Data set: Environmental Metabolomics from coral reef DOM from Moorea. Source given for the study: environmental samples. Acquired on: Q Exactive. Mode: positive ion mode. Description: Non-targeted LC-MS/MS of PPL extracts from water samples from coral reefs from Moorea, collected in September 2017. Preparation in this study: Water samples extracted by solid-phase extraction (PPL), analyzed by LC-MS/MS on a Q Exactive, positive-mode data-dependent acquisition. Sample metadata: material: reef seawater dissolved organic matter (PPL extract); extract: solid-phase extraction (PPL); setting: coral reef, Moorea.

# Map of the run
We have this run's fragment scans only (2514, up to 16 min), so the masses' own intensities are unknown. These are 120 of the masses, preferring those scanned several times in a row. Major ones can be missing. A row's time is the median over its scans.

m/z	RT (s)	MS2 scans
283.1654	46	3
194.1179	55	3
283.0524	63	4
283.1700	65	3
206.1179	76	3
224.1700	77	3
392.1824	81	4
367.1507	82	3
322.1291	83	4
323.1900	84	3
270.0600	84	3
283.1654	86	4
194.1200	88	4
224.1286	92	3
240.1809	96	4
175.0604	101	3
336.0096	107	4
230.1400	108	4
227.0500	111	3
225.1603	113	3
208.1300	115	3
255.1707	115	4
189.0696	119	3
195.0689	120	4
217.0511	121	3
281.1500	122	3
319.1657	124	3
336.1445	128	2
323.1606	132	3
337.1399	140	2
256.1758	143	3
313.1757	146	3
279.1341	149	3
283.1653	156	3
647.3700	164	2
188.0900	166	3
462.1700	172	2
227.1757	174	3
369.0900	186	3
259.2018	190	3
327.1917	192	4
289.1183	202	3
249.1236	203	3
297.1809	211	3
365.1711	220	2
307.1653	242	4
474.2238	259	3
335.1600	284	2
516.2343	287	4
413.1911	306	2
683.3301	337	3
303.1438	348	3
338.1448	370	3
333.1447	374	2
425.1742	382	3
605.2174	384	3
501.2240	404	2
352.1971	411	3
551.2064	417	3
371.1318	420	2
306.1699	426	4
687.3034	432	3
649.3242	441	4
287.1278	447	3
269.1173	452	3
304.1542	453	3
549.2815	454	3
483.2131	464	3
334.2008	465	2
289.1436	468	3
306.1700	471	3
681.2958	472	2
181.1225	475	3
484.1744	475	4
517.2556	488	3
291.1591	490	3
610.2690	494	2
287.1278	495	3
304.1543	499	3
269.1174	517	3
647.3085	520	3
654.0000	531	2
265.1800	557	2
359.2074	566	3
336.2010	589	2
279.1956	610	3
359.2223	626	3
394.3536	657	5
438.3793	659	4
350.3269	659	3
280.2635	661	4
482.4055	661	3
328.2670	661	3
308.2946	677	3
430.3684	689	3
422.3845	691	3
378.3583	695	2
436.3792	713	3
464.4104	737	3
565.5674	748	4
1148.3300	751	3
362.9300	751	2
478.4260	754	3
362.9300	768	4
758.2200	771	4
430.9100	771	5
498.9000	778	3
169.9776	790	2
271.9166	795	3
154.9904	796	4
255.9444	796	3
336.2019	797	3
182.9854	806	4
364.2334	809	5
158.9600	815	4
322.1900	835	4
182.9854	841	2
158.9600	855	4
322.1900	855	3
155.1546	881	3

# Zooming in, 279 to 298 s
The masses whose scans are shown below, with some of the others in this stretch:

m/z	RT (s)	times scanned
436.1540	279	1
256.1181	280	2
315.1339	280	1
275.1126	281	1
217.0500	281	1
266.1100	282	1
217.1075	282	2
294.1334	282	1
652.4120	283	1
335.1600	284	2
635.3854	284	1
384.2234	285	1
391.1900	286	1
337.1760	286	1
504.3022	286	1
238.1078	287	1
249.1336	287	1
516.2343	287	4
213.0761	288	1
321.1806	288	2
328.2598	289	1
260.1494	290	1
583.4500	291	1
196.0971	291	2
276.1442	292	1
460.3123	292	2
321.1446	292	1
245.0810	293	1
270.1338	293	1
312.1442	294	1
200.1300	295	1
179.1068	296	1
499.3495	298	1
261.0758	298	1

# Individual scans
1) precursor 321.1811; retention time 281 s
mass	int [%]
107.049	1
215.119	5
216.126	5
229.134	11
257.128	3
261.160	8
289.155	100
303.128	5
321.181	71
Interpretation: Tentative composition C17H25N2O4+.
Assigned peaks: 321.181: C17H25N2O4+ (precursor); 289.155: C16H21N2O3+ (loss of CH4O); 261.160: C15H21N2O2+ (loss of C2H4O2); 229.134: C14H17N2O+ (loss of C3H8O3)

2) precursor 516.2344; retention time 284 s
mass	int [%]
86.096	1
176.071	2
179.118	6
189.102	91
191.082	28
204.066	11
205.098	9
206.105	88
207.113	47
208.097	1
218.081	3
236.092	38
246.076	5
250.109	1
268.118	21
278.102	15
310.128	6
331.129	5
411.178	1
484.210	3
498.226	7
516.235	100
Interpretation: Tentative formulas, best first: C26H34N3O8+, score 0.59. The first would be C26H33N3O8 as [M+H]+. Assuming C26H34N3O8+: peaks explained: 498.226 C26H32N3O7+, 331.129 C17H19N2O5+, 310.128 C15H20NO6+, 278.102 C14H16NO5+, 268.118 C13H18NO5+, 246.076 C13H12NO4+, 236.092 C12H14NO4+, 207.113 C11H15N2O2+, 205.098 C11H13N2O2+, 204.066 C11H10NO3+, 191.082 C10H11N2O2+, 189.102 C11H13N2O+, 179.118 C10H15N2O+. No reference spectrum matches.

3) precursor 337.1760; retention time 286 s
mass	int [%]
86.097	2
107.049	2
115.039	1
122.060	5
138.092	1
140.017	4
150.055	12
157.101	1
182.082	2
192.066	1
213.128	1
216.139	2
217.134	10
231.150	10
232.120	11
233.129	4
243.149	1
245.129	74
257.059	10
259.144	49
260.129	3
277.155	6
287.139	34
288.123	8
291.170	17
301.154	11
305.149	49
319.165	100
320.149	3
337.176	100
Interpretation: Likely formula C17H24N2O5 ([M+H]+, ion C17H25N2O5+).
Assigned peaks: 337.176: C17H25N2O5+ (precursor); 319.165: C17H23N2O4+ (loss of H2O); 305.149: C16H21N2O4+ (loss of CH4O); 301.154: C17H21N2O3+ (loss of 2 H2O); 291.170: C16H23N2O3+ (loss of CH2O2); 288.123: C16H18NO4+; 287.139: C16H19N2O3+; 277.155: C15H21N2O3+ (loss of C2H4O2); 259.144: C15H19N2O2+ (loss of C2H6O3); 245.129: C14H17N2O2+ (loss of C3H8O3); 233.129: C13H17N2O2+; 232.120: C13H16N2O2+•; 231.150: C14H19N2O+; 217.134: C13H17N2O+; 150.055: C8H8NO2+; 122.060: C7H8NO+

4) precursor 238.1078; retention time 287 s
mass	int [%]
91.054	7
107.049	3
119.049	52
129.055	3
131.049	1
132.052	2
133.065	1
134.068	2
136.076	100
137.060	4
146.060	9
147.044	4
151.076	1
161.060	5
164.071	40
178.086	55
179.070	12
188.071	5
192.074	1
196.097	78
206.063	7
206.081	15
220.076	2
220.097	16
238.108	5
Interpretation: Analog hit: a known compound | CCOC(=O)C(Cc1ccc(O)cc1)NC(C)=O | [M+H]+ | delta -14.0157 | -CH2. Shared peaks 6, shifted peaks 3. Formula C12H15NO4, [M+H]+. The link is tentative.
Assigned peaks: 238.108: C12H16NO4+ (precursor); 206.081: C11H12NO3+ (loss of CH4O); 196.097: C10H14NO3+ (loss of C2H2O); 179.070: C10H11O3+ (loss of C2H5NO); 178.086: C10H12NO2+ (loss of C2H4O2); 164.071: C9H10NO2+ (loss of C3H6O2); 151.076: C9H11O2+ (loss of C3H5NO2); 137.060: C8H9O2+; 136.076: C8H10NO+; 119.049: C8H7O+; 107.049: C7H7O+; 91.054: C7H7+

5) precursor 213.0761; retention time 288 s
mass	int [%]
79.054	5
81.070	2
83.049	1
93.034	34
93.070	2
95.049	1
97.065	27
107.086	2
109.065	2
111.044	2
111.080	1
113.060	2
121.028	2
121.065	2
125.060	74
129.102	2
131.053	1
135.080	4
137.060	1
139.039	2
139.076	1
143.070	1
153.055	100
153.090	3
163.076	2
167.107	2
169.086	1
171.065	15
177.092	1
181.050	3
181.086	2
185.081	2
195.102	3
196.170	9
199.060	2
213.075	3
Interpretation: Likely formula C10H12O5 ([M+H]+, ion C10H13O5+).
Assigned peaks: 213.075: C10H13O5+ (precursor); 171.065: C8H11O4+ (loss of C2H2O); 153.055: C8H9O3+ (loss of C2H4O2); 125.060: C7H9O2+ (loss of C3H4O3); 97.065: C6H9O+; 93.034: C6H5O+; 79.054: C6H7+

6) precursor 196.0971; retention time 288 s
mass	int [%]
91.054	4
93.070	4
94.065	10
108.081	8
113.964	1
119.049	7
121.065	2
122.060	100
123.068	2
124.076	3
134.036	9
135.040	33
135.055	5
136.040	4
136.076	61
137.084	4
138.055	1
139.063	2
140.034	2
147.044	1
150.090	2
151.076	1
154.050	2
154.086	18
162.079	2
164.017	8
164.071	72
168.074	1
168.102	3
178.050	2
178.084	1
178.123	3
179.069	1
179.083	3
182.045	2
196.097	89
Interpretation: The ion is C10H14NO3+.
Assigned peaks: 196.097: C10H14NO3+ (precursor); 164.071: C9H10NO2+ (loss of CH4O); 154.086: C8H12NO2+ (loss of C2H2O); 136.076: C8H10NO+ (loss of C2H4O2); 122.060: C7H8NO+ (loss of C3H6O2); 119.049: C8H7O+ (loss of C2H7NO2); 108.081: C7H10N+ (loss of C3H4O3); 94.065: C6H8N+; 93.070: C7H9+

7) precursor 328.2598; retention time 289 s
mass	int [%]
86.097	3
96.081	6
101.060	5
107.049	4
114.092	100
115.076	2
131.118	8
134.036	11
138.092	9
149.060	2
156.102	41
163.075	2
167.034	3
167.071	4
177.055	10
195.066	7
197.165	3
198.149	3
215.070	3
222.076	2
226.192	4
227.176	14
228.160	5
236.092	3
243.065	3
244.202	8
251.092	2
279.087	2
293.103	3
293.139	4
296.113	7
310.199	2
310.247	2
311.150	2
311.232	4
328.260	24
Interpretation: Likely formula C17H33N3O3 ([M+H]+, ion C17H34N3O3+). Class: Fatty Acyls.
Assigned peaks: 328.260: C17H34N3O3+ (precursor); 311.232: C17H31N2O3+ (loss of NH3); 244.202: C12H26N3O2+ (loss of C5H8O); 228.160: C12H22NO3+; 227.176: C12H23N2O2+; 177.055: C10H9O3+; 156.102: C8H14NO2+; 138.092: C8H12NO+; 134.036: C8H6O2+•; 131.118: C6H15N2O+; 114.092: C6H12NO+; 107.049: C7H7O+; 101.060: C5H9O2+; 96.081: C6H10N+

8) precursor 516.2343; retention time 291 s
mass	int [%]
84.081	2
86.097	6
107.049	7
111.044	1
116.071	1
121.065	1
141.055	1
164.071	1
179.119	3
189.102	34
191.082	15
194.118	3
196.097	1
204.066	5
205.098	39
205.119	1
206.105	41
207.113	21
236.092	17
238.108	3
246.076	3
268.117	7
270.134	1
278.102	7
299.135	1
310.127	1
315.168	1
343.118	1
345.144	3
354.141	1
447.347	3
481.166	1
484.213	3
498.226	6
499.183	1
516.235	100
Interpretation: Low-mass fragments fit 107.049 C7H7O+, 86.097 C5H12N+. Tentative formulas, best first: C26H34N3O8+, score 0.49. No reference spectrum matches.

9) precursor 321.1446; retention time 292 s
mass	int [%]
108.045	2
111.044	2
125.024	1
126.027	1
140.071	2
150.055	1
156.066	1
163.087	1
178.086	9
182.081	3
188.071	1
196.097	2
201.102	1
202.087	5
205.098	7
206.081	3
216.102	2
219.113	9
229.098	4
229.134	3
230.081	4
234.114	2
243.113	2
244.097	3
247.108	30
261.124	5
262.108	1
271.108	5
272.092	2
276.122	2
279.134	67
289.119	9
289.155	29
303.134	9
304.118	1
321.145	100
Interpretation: Likely formula C16H20N2O5 ([M+H]+, ion C16H21N2O5+).
Assigned peaks: 321.145: C16H21N2O5+ (precursor); 303.134: C16H19N2O4+ (loss of H2O); 289.119: C15H17N2O4+ (loss of CH4O); 279.134: C14H19N2O4+ (loss of C2H2O); 271.108: C15H15N2O3+; 261.124: C14H17N2O3+ (loss of C2H4O2); 247.108: C13H15N2O3+ (loss of C3H6O2); 230.081: C13H12NO3+ (loss of C3H9NO2); 229.134: C14H17N2O+ (loss of C2H4O4); 229.098: C13H13N2O2+ (loss of C3H8O3); 219.113: C12H15N2O2+; 206.081: C11H12NO3+; 205.098: C11H13N2O2+; 202.087: C12H12NO2+; 182.081: C9H12NO3+; 178.086: C10H12NO2+

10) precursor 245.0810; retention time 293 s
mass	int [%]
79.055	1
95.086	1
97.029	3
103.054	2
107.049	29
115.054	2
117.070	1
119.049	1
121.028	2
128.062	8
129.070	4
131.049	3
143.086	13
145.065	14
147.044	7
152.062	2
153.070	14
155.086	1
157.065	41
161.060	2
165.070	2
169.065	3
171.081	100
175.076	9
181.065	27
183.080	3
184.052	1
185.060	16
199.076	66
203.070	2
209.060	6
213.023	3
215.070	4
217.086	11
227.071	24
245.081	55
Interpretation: The ion is C14H13O4+.
Assigned peaks: 245.081: C14H13O4+ (precursor); 227.071: C14H11O3+ (loss of H2O); 217.086: C13H13O3+ (loss of CO); 209.060: C14H9O2+ (loss of 2 H2O); 199.076: C13H11O2+ (loss of CH2O2); 185.060: C12H9O2+ (loss of C2H4O2); 181.065: C13H9O+ (loss of CH2O2 + H2O); 175.076: C11H11O2+ (loss of C3H2O2); 171.081: C12H11O+ (loss of C2H2O3); 157.065: C11H9O+ (loss of C3H4O3); 153.070: C12H9+ (loss of C2H4O4); 147.044: C9H7O2+ (loss of C5H6O2); 145.065: C10H9O+; 143.086: C11H11+; 107.049: C7H7O+

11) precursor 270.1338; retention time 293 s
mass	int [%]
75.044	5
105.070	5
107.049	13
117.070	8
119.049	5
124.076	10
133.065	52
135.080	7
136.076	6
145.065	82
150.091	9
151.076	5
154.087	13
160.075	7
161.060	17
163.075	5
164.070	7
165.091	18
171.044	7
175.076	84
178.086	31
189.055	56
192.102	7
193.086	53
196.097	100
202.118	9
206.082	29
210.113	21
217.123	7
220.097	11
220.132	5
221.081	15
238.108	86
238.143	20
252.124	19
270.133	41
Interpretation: The ion is C13H20NO5+.
Assigned peaks: 270.133: C13H20NO5+ (precursor); 252.124: C13H18NO4+ (loss of H2O); 238.108: C12H16NO4+ (loss of CH4O); 221.081: C12H13O4+; 220.097: C12H14NO3+; 210.113: C11H16NO3+ (loss of C2H4O2); 206.082: C11H12NO3+; 196.097: C10H14NO3+ (loss of C3H6O2); 193.086: C11H13O3+ (loss of C2H7NO2); 192.102: C11H14NO2+ (loss of C2H6O3); 189.055: C11H9O3+; 178.086: C10H12NO2+ (loss of C3H8O3); 175.076: C11H11O2+; 171.044: C11H7O2+; 165.091: C10H13O2+; 164.070: C9H10NO2+; 163.075: C10H11O2+; 161.060: C10H9O2+; 160.075: C10H10NO+; 154.087: C8H12NO2+; 151.076: C9H11O2+; 150.091: C9H12NO+; 145.065: C10H9O+; 136.076: C8H10NO+; 135.080: C9H11O+; 133.065: C9H9O+; 124.076: C7H10NO+; 119.049: C8H7O+; 117.070: C9H9+; 107.049: C7H7O+; 105.070: C8H9+; 75.044: C3H7O2+

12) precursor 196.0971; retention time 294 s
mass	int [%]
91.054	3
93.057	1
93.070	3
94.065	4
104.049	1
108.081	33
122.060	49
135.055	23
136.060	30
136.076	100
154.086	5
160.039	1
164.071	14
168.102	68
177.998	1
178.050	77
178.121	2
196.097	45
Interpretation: The ion is C10H14NO3+.
Assigned peaks: 196.097: C10H14NO3+ (precursor); 168.102: C9H14NO2+ (loss of CO); 164.071: C9H10NO2+ (loss of CH4O); 154.086: C8H12NO2+ (loss of C2H2O); 136.076: C8H10NO+ (loss of C2H4O2); 122.060: C7H8NO+ (loss of C3H6O2); 108.081: C7H10N+ (loss of C3H4O3); 94.065: C6H8N+

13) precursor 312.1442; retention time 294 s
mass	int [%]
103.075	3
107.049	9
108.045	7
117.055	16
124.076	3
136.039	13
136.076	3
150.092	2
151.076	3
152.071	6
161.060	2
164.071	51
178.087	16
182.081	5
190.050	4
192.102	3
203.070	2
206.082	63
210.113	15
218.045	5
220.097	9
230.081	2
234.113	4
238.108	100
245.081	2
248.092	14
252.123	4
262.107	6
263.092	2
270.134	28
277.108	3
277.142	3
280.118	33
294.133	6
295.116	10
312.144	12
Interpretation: The ion is C15H22NO6+.
Assigned peaks: 312.144: C15H22NO6+ (precursor); 294.133: C15H20NO5+ (loss of H2O); 280.118: C14H18NO5+ (loss of CH4O); 270.134: C13H20NO5+ (loss of C2H2O); 262.107: C14H16NO4+; 252.123: C13H18NO4+ (loss of C2H4O2); 248.092: C13H14NO4+; 238.108: C12H16NO4+ (loss of C3H6O2); 220.097: C12H14NO3+ (loss of C3H8O3); 210.113: C11H16NO3+; 206.082: C11H12NO3+; 182.081: C9H12NO3+; 178.087: C10H12NO2+; 164.071: C9H10NO2+; 152.071: C8H10NO2+; 136.039: C7H6NO2+; 117.055: C5H9O3+; 108.045: C6H6NO+; 107.049: C7H7O+

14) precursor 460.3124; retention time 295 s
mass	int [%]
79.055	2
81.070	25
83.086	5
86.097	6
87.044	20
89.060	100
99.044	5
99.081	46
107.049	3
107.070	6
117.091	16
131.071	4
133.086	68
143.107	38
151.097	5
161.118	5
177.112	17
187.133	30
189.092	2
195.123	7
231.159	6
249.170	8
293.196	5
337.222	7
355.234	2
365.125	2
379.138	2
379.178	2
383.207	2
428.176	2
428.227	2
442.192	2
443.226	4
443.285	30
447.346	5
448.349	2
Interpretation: Likely formula C20H42O10 ([M+NH4]+, ion C20H46NO10+). Class: Organooxygen compounds.
Assigned peaks: 443.285: C20H43O10+ (loss of NH3); 249.170: C12H25O5+; 231.159: C12H23O4+; 195.123: C8H19O5+; 187.133: C10H19O3+; 177.112: C8H17O4+; 161.118: C8H17O3+; 151.097: C6H15O4+; 143.107: C8H15O2+; 133.086: C6H13O3+; 117.091: C6H13O2+; 107.070: C4H11O3+; 99.081: C6H11O+; 99.044: C5H7O2+; 89.060: C4H9O2+; 87.044: C4H7O2+; 83.086: C6H11+; 81.070: C6H9+

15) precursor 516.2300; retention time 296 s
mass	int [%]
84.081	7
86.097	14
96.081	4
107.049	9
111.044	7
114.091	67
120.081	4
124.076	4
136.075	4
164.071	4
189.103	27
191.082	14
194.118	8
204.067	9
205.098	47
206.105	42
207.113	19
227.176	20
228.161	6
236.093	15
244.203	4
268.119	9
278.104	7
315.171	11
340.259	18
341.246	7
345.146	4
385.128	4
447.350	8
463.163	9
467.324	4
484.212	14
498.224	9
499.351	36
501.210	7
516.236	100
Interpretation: Low-mass fragments fit 124.076 C7H10NO+, 120.081 C8H10N+, 114.091 C6H12NO+, 111.044 C6H7O2+, 107.049 C7H7O+, 96.081 C6H10N+, 86.097 C5H12N+, 84.081 C5H10N+. Commonly read as 86.097 (leucine or isoleucine immonium), though other structures fit. No formula scored well. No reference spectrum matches.

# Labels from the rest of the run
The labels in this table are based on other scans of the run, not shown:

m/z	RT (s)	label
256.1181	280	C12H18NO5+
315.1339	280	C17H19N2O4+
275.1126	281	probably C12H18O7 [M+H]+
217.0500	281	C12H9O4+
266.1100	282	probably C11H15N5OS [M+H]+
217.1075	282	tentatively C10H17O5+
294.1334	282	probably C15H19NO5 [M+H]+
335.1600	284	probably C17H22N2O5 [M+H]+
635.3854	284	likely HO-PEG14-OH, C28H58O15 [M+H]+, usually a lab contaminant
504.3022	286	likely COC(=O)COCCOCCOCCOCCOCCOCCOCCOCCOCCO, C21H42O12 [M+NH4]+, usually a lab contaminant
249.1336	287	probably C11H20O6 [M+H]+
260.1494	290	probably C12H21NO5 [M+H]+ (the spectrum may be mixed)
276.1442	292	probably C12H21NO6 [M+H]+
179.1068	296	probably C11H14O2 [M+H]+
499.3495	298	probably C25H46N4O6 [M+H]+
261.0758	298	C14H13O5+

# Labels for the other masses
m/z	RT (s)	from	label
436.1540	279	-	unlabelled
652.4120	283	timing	probably [M+NH4]+ of the molecule that gives 635.3854 (likely HO-PEG14-OH), usually a lab contaminant
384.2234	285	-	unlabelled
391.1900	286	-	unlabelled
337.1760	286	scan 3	probably C17H24N2O5 [M+H]+
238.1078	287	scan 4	probably C12H15NO4 [M+H]+
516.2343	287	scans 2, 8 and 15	unlabelled
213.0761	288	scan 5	probably C10H12O5 [M+H]+
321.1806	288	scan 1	tentatively C17H25N2O4+
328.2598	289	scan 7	probably C17H33N3O3 [M+H]+
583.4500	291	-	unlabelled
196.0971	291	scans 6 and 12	C10H14NO3+
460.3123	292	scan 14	probably C20H42O10 [M+NH4]+
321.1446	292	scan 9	probably C16H20N2O5 [M+H]+
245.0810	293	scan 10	C14H13O4+
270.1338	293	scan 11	C13H20NO5+
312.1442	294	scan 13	C15H22NO6+
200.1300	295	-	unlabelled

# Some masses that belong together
- At 284 s, 2 masses probably come from one molecule, likely HO-PEG14-OH (C28H58O15), usually a lab contaminant: 635.3854 [M+H]+ and 652.4120 [M+NH4]+.